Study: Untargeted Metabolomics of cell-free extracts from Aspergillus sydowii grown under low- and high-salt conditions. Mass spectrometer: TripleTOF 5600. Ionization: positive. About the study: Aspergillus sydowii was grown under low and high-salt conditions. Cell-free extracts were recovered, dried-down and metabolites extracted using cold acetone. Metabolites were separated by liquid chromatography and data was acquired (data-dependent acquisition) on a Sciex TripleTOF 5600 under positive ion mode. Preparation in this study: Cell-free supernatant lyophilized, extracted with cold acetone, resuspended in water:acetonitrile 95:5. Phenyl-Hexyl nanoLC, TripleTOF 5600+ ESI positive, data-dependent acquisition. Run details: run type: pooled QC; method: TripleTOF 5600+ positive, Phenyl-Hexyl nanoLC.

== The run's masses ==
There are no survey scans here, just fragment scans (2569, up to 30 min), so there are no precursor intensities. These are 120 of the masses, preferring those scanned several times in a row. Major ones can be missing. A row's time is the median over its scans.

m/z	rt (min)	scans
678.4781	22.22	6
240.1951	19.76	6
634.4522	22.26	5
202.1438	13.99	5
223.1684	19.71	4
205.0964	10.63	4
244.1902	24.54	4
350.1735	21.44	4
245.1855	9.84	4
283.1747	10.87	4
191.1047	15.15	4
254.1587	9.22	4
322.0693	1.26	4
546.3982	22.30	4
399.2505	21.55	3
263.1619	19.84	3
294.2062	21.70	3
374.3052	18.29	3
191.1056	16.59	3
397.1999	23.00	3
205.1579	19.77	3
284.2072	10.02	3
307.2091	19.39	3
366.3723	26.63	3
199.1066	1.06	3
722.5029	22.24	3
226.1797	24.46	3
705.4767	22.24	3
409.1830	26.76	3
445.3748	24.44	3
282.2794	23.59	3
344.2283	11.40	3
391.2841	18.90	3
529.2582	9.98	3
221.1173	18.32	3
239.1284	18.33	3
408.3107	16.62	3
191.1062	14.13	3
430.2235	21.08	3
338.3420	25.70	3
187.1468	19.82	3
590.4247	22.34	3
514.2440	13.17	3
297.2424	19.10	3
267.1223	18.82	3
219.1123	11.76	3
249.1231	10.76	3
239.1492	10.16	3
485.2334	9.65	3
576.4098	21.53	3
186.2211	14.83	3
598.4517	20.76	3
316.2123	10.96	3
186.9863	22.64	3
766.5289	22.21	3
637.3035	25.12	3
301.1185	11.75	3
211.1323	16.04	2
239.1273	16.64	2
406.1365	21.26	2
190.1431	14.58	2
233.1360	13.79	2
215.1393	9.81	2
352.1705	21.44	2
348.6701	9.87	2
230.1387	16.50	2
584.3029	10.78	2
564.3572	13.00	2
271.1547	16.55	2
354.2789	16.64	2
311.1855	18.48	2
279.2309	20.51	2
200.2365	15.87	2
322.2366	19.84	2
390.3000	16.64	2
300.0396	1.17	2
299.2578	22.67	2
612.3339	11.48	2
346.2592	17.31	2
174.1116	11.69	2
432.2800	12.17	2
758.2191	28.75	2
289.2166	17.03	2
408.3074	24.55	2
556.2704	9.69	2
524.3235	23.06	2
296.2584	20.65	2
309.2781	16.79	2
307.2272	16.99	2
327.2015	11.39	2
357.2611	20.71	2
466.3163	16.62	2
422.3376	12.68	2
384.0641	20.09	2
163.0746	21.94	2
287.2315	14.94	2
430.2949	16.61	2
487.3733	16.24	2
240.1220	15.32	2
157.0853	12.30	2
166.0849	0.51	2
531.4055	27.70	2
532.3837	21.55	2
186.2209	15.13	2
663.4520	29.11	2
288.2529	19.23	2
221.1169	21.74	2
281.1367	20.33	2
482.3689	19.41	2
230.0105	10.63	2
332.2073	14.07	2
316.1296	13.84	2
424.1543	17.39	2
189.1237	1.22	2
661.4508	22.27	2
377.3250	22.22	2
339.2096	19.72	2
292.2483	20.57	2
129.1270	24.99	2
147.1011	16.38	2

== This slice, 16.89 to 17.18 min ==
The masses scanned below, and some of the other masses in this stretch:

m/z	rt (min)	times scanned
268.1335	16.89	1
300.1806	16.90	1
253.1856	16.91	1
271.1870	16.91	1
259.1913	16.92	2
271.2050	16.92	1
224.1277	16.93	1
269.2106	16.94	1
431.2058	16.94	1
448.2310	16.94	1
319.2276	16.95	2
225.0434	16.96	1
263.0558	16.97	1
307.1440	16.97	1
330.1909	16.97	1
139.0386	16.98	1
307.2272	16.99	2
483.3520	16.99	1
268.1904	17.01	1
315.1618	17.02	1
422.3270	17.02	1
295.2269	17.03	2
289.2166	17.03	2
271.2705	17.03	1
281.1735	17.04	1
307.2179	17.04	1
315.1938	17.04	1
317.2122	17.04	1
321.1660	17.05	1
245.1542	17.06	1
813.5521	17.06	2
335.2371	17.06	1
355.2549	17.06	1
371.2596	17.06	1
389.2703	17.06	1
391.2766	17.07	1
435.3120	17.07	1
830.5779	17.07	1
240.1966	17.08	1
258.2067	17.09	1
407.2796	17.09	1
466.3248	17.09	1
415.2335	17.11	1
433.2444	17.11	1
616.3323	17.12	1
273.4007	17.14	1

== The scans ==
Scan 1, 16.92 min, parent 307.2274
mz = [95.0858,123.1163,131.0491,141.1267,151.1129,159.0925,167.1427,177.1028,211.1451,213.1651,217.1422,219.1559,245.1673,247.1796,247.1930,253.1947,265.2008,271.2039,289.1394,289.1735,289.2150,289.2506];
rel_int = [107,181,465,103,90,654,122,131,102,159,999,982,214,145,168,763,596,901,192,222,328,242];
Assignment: Ion C19H31O3+, likely [M+H]+ of C19H30O3; structure open.

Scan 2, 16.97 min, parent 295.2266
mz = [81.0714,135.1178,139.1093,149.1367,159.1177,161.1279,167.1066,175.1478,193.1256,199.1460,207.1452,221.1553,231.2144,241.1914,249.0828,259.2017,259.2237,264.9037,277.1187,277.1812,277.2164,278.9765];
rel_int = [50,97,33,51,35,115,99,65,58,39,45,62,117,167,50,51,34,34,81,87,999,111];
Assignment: Ion C18H31O3+, likely [M+H]+ of C18H30O3; structure open. Estimated probability 0.85.
Peak assignments:
  277.2164 C18H29O2+ loss of H2O
  221.1553 C14H21O2+ loss of C4H10O
  175.1478 C13H19+ loss of C5H12O3
  167.1066 C10H15O2+ loss of C8H16O
  135.1178 C10H15+ loss of C8H16O3
  81.0714 C6H9+
Structure candidates for C18H30O3 [M+H]+, most likely first:
  OPC-8, CCC=CCC1C(=O)CCC1CCCCCCCC(=O)O, p=0.14
  not listed, p=0.86

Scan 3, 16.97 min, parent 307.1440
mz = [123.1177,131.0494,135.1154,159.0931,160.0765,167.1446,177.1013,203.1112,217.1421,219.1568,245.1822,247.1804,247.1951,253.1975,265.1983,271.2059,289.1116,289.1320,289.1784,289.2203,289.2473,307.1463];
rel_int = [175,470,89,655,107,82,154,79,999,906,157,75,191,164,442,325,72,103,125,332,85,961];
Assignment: Best ion formula, uncertain: C19H19N2O2+.

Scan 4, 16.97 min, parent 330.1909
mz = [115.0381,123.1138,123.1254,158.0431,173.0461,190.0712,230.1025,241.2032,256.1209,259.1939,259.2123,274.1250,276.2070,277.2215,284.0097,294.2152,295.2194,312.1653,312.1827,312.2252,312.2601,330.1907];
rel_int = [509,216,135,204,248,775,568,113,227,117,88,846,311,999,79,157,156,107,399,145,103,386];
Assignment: Best ion formula, uncertain: C16H28NO6+.

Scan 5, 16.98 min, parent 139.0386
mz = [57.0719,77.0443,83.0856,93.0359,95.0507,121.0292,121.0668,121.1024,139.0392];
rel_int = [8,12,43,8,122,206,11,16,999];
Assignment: Ion C7H7O3+, likely [M+H]+ of C7H6O3; structure open. Estimated probability 0.98. Likely class: Benzene and substituted derivatives.
Peak assignments:
  139.0392 C7H7O3+ precursor
  121.0292 C7H5O2+ loss of H2O
  95.0507 C6H7O+ loss of CO2
Structure candidates for C7H6O3 [M+H]+, most likely first:
  4-Hydroxybenzoic acid, O=C(O)c1ccc(O)cc1, p=0.25
  3-oxocyclohexa-1,4-diene-1-carboxylic acid, O=C1C=CCC(C(=O)O)=C1, p=0.12
  Salicylic acid, O=C(O)c1ccccc1O, p=0.09
  not listed, p=0.54

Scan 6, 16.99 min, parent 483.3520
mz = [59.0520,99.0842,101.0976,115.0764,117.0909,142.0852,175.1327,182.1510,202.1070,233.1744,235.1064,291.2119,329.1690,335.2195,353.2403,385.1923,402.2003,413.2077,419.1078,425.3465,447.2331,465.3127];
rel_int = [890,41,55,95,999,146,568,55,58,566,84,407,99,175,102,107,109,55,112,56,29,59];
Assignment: Likely PPG (8), CC(O)COC(C)COC(C)COC(C)COC(C)COC(C)COC(C)COC(C)CO (C24H50O9, [M+H]+). Estimated probability 0.83.
Peak assignments:
  233.1744 C12H25O4+
  175.1327 C9H19O3+
  117.0909 C6H13O2+
  115.0764 C6H11O2+
  101.0976 C6H13O+
Structure candidates for C24H50O9 [M+H]+, most likely first:
  PPG (8), CC(O)COC(C)COC(C)COC(C)COC(C)COC(C)COC(C)COC(C)CO, p=0.83
  CC(O)COC(C)COC(C)COC(C)COCC(C)OCC(C)OCC(C)OCC(C)O, p=0.12
  not listed, p=0.05

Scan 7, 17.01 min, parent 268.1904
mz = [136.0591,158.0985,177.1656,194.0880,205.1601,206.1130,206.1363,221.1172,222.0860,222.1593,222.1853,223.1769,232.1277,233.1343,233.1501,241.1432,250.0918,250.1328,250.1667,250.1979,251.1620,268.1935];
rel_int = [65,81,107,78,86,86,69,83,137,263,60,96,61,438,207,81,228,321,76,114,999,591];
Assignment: Best ion formula, uncertain: C15H26NO3+.

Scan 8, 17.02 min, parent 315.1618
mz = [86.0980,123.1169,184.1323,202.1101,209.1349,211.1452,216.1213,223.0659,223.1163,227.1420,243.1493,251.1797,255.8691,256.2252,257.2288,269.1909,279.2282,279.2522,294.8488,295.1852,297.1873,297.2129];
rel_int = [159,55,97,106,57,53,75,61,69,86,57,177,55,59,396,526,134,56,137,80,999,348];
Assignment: Best ion formula, uncertain: C19H24ClN2+. This scan alone may not settle the call.

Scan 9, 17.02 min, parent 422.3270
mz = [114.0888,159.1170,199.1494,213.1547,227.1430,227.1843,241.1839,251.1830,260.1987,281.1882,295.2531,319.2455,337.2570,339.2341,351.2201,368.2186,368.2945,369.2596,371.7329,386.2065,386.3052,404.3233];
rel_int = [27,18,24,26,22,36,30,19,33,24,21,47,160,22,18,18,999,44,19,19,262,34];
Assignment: Best ion formula, uncertain: C25H44NO4+. Estimated probability 0.76. Likely class: Steroids and steroid derivatives.
Peak assignments:
  386.3052 C25H40NO2+ loss of 2 H2O
  368.2945 C25H38NO+ loss of 3 H2O
  337.2570 C24H33O+
  319.2455 C24H31+

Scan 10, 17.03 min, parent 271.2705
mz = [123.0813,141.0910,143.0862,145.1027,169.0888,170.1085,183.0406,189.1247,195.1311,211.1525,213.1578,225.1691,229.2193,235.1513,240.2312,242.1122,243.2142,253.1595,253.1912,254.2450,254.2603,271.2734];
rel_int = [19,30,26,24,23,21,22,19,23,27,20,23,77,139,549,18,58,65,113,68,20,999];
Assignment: Losses from the precursor: NH3 to 254.2450, CH5N to 240.2312. Formula: undetermined. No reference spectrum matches.

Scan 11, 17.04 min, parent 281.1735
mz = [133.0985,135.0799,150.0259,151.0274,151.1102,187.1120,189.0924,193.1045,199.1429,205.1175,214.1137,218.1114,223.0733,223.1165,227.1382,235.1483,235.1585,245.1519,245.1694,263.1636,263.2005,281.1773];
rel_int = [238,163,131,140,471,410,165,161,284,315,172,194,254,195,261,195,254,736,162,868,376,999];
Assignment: Best ion formula, uncertain: C16H25O4+.

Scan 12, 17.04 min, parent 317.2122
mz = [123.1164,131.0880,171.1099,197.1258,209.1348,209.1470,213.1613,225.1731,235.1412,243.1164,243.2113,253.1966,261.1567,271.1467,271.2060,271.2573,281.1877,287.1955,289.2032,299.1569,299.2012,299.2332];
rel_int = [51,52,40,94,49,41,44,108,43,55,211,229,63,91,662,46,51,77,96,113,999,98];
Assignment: Losses from the precursor: H2O to 299.2012, CH2O2 to 271.2060, CH2O2 + H2O to 253.1966, C2H2O3 to 243.2113. Candidate ion formulas, none certain: C20H29O3+, score 0.86. Under C20H29O3+: fragments: 299.2012 C20H27O2+, 271.2060 C19H27O+, 253.1966 C19H25+, 243.2113 C18H27+, 123.1164 C9H15+. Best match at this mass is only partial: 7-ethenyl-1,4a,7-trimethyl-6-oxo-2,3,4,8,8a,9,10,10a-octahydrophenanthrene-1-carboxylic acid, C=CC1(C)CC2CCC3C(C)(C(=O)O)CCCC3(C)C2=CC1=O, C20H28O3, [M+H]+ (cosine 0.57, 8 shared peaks).

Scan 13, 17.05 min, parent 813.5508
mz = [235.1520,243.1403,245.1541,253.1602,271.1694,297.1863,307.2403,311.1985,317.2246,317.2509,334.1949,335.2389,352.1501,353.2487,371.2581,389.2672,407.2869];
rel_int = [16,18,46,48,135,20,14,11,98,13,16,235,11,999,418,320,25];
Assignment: The ion is C48H77O10+. Estimated probability 1.00. Likely class: Steroids and steroid derivatives.
Peak assignments:
  389.2672 C24H37O4+
  371.2581 C24H35O3+
  353.2487 C24H33O2+
  335.2389 C24H31O+
  317.2246 C24H29+
  271.1694 C18H23O2+
  253.1602 C18H21O+
  245.1541 C16H21O2+

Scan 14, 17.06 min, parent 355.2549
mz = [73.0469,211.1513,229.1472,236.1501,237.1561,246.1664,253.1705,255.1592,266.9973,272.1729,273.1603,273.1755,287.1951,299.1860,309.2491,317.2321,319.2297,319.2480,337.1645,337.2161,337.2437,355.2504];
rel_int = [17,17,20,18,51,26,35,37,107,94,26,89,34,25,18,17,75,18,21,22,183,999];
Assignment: Losses from the precursor: H2O to 337.2437, CH2O2 to 309.2491, C5H8 to 287.1951. Formula: undetermined. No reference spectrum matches.

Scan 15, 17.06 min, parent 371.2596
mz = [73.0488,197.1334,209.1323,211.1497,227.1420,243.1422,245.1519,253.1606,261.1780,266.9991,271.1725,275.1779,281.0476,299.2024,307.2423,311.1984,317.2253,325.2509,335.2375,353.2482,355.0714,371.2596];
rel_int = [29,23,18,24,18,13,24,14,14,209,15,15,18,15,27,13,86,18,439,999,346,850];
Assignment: Best ion formula, uncertain: C24H35O3+. Possibly formed in the source. Estimated probability 0.81.
Peak assignments:
  371.2596 C24H35O3+ precursor
  353.2482 C24H33O2+ loss of H2O
  335.2375 C24H31O+ loss of 2 H2O
  317.2253 C24H29+ loss of 3 H2O

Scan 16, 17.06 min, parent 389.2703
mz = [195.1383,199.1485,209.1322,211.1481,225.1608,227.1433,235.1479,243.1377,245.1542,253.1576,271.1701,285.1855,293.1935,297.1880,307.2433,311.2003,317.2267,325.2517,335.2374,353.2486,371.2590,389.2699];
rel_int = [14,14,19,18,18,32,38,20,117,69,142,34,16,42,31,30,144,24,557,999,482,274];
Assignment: The ion is C24H37O4+. Estimated probability 1.00. Likely class: Steroids and steroid derivatives.
Peak assignments:
  389.2699 C24H37O4+ precursor
  371.2590 C24H35O3+ loss of H2O
  353.2486 C24H33O2+ loss of 2 H2O
  335.2374 C24H31O+ loss of 3 H2O
  317.2267 C24H29+
  271.1701 C18H23O2+ loss of C6H14O2
  245.1542 C16H21O2+ loss of C8H16O2

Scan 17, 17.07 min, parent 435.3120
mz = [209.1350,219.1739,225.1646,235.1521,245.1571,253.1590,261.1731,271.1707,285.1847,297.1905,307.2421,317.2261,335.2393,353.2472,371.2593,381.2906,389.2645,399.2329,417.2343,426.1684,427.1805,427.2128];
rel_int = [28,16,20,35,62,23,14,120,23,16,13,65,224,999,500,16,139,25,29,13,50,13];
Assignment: Ion C26H43O5+, likely [M+H]+ of C26H42O5; structure open. Estimated probability 0.93. Likely class: Steroids and steroid derivatives.
Peak assignments:
  371.2593 C24H35O3+
  353.2472 C24H33O2+
  335.2393 C24H31O+
  317.2261 C24H29+
Structure candidates for C26H42O5 [M+H]+, most likely first:
  CCOC(=O)CCC(C)C1CCC2C3C(O)CC4CC(O)CCC4(C)C3CC(=O)C12C (in silico), p=0.19
  not listed, p=0.81

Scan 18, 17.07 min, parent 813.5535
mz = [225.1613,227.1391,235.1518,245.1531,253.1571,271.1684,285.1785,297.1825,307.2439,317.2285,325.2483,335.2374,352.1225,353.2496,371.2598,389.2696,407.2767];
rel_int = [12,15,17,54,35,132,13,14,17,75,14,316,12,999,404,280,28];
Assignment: The ion is C48H77O10+. Estimated probability 1.00. Likely class: Steroids and steroid derivatives.
Peak assignments:
  389.2696 C24H37O4+
  371.2598 C24H35O3+
  353.2496 C24H33O2+
  335.2374 C24H31O+
  317.2285 C24H29+
  271.1684 C18H23O2+
  245.1531 C16H21O2+

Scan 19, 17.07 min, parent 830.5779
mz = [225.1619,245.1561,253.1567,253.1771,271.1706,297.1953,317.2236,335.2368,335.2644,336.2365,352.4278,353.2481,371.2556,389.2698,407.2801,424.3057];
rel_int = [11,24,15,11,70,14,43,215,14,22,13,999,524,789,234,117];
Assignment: Tentatively 3-alpha-7-beta-12-keto, CC(CCC(=O)O)C1CCC2C3C(O)CC4CC(O)CCC4(C)C3CC(=O)C12C (C24H38O5, [2M+NH4]+). Estimated probability 0.54. Likely class: Steroids and steroid derivatives. This ion alone may not settle the call.
Peak assignments:
  424.3057 C24H42NO5+
  407.2801 C24H39O5+
  389.2698 C24H37O4+
  371.2556 C24H35O3+
  353.2481 C24H33O2+
  335.2368 C24H31O+
  271.1706 C18H23O2+

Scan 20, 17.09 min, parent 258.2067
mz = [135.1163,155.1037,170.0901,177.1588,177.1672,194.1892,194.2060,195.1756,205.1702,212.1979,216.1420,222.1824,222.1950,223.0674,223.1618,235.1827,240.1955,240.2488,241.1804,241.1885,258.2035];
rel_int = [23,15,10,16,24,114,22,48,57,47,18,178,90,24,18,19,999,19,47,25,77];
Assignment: Ion C14H28NO3+, likely [M+H]+ of C14H27NO3; structure open. Estimated probability 0.96.
Peak assignments:
  241.1804 C14H25O3+ loss of NH3
  240.1955 C14H26NO2+ loss of H2O
  195.1756 C13H23O+ loss of CH5NO2
  194.1892 C13H24N+ loss of CH2O2 + H2O

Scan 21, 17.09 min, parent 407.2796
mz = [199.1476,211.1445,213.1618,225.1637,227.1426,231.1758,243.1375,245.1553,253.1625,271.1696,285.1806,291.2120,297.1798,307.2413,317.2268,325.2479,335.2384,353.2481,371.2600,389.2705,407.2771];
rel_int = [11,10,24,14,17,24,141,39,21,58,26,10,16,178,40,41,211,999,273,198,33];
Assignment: Elutes with scan 19, and the two masses fit one molecule, C24H38O5, as [2M+NH4]+ there and [M+H]+ here. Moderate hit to 3-alpha-7-beta-12-keto, CC(CCC(=O)O)C1CCC2C3C(O)CC4CC(O)CCC4(C)C3CC(=O)C12C; C24H38O5 as [M+H]+. The formula is firmer than the structure. The spectrum does not separate it from 7-Ketodeoxycholic acid (CC(CCC(=O)O)C1CCC2C3C(=O)CC4CC(O)CCC4(C)C3CC(O)C12C). Class: Steroids and steroid derivatives.
Peak assignments:
  407.2771 C24H39O5+ precursor
  389.2705 C24H37O4+ loss of H2O
  371.2600 C24H35O3+ loss of 2 H2O
  353.2481 C24H33O2+ loss of 3 H2O
  335.2384 C24H31O+
  317.2268 C24H29+
  307.2413 C23H31+
  245.1553 C16H21O2+ loss of C8H18O3
  231.1758 C16H23O+ loss of C8H16O4
  199.1476 C15H19+

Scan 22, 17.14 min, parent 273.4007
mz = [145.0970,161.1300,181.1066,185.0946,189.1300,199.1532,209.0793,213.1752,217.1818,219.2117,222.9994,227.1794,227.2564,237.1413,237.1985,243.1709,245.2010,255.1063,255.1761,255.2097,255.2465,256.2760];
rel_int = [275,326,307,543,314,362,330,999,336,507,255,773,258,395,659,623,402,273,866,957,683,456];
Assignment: Formula: undetermined. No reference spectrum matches.

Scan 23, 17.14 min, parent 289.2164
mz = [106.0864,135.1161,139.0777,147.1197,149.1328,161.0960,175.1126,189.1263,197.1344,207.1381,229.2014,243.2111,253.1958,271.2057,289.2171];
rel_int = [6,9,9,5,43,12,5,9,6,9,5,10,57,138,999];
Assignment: This mass peaks at the same time as that of scan 1, and together they fit one molecule, C19H30O3, as [M+H]+ there and [M+H-H2O]+ here. So this ion is probably C19H29O2+.
Peak assignments:
  289.2171 C19H29O2+ precursor
  271.2057 C19H27O+ loss of H2O
  253.1958 C19H25+ loss of 2 H2O
  243.2111 C18H27+ loss of CH2O2
  207.1381 C13H19O2+ loss of C6H10
  189.1263 C13H17O+ loss of C6H12O
  161.0960 C11H13O+ loss of C8H16O
  149.1328 C11H17+ loss of C8H12O2
  135.1161 C10H15+ loss of C9H14O2
Structure candidates for C19H28O2 [M+H]+, most likely first:
  CC12CCCC1C1CCC3=CC(=O)C(O)CC3(C)C1CC2, p=0.11
  CC12CCCC1C1CCC3CCC(=O)C(=O)C3(C)C1CC2, p=0.04
  CC12CCC3C(CCC4CCCCC43C)C1CC(=O)C2=O, p=0.04
  not listed, p=0.81

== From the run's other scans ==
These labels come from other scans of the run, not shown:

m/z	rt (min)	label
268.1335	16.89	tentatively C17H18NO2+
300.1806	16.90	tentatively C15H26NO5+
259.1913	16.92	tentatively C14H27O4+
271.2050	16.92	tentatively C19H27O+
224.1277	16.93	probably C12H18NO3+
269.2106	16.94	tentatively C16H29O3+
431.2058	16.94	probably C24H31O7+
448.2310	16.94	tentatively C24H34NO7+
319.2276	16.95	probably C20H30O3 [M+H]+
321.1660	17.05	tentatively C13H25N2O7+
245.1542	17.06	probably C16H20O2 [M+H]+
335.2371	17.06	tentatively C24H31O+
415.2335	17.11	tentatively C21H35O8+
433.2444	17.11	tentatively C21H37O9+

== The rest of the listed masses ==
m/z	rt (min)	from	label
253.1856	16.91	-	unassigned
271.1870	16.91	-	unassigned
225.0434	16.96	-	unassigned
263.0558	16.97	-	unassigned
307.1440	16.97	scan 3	tentatively C19H19N2O2+
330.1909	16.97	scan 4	tentatively C16H28NO6+
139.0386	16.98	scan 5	probably C7H6O3 [M+H]+
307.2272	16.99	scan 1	probably C19H30O3 [M+H]+
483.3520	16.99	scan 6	likely PPG (8), C24H50O9 [M+H]+, usually a lab contaminant
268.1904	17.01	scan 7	tentatively C15H26NO3+
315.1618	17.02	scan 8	tentatively C19H24ClN2+
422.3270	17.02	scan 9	tentatively C25H44NO4+
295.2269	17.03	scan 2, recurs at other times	probably C18H30O3 [M+H]+ (perhaps background, or a peak's tail)
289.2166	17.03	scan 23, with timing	probably [M+H-H2O]+ of the molecule that gives 307.2272 (C19H30O3)
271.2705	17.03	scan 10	unassigned
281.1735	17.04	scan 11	tentatively C16H25O4+
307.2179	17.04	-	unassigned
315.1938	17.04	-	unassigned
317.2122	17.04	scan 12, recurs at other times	unassigned (perhaps background, or a peak's tail)
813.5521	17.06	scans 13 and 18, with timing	probably [2M+H]+ of the molecule that gives 407.2796 (tentatively 3-alpha-7-beta-12-keto or an isomer)
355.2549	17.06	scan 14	unassigned
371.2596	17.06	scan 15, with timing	probably [M+H-2H2O]+ of the molecule that gives 407.2796 (tentatively 3-alpha-7-beta-12-keto or an isomer)
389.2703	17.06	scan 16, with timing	probably [M+H-H2O]+ of the molecule that gives 407.2796 (tentatively 3-alpha-7-beta-12-keto or an isomer)
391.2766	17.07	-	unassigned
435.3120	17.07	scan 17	probably C26H42O5 [M+H]+
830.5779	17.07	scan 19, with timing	probably [2M+NH4]+ of the molecule that gives 407.2796 (tentatively 3-alpha-7-beta-12-keto or an isomer)
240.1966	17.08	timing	probably [M+H-H2O]+ of the molecule that gives 258.2067 (C14H27NO3)
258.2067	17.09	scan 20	probably C14H27NO3 [M+H]+
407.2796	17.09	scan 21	tentatively 3-alpha-7-beta-12-keto or an isomer, C24H38O5 [M+H]+
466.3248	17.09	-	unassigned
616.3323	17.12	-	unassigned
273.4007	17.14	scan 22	unassigned

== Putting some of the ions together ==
- At 16.99 min, 2 masses probably come from one molecule, C19H30O3: 307.2272 [M+H]+ and 289.2166 [M+H-H2O]+.
- At 17.09 min, 2 masses probably come from one molecule, C14H27NO3: 258.2067 [M+H]+ and 240.1966 [M+H-H2O]+.
- At 17.09 min, 5 masses probably come from one molecule, tentatively 3-alpha-7-beta-12-keto or an isomer (C24H38O5): 407.2796 [M+H]+, 389.2703 [M+H-H2O]+, 371.2596 [M+H-2H2O]+, 813.5521 [2M+H]+ and 830.5779 [2M+NH4]+.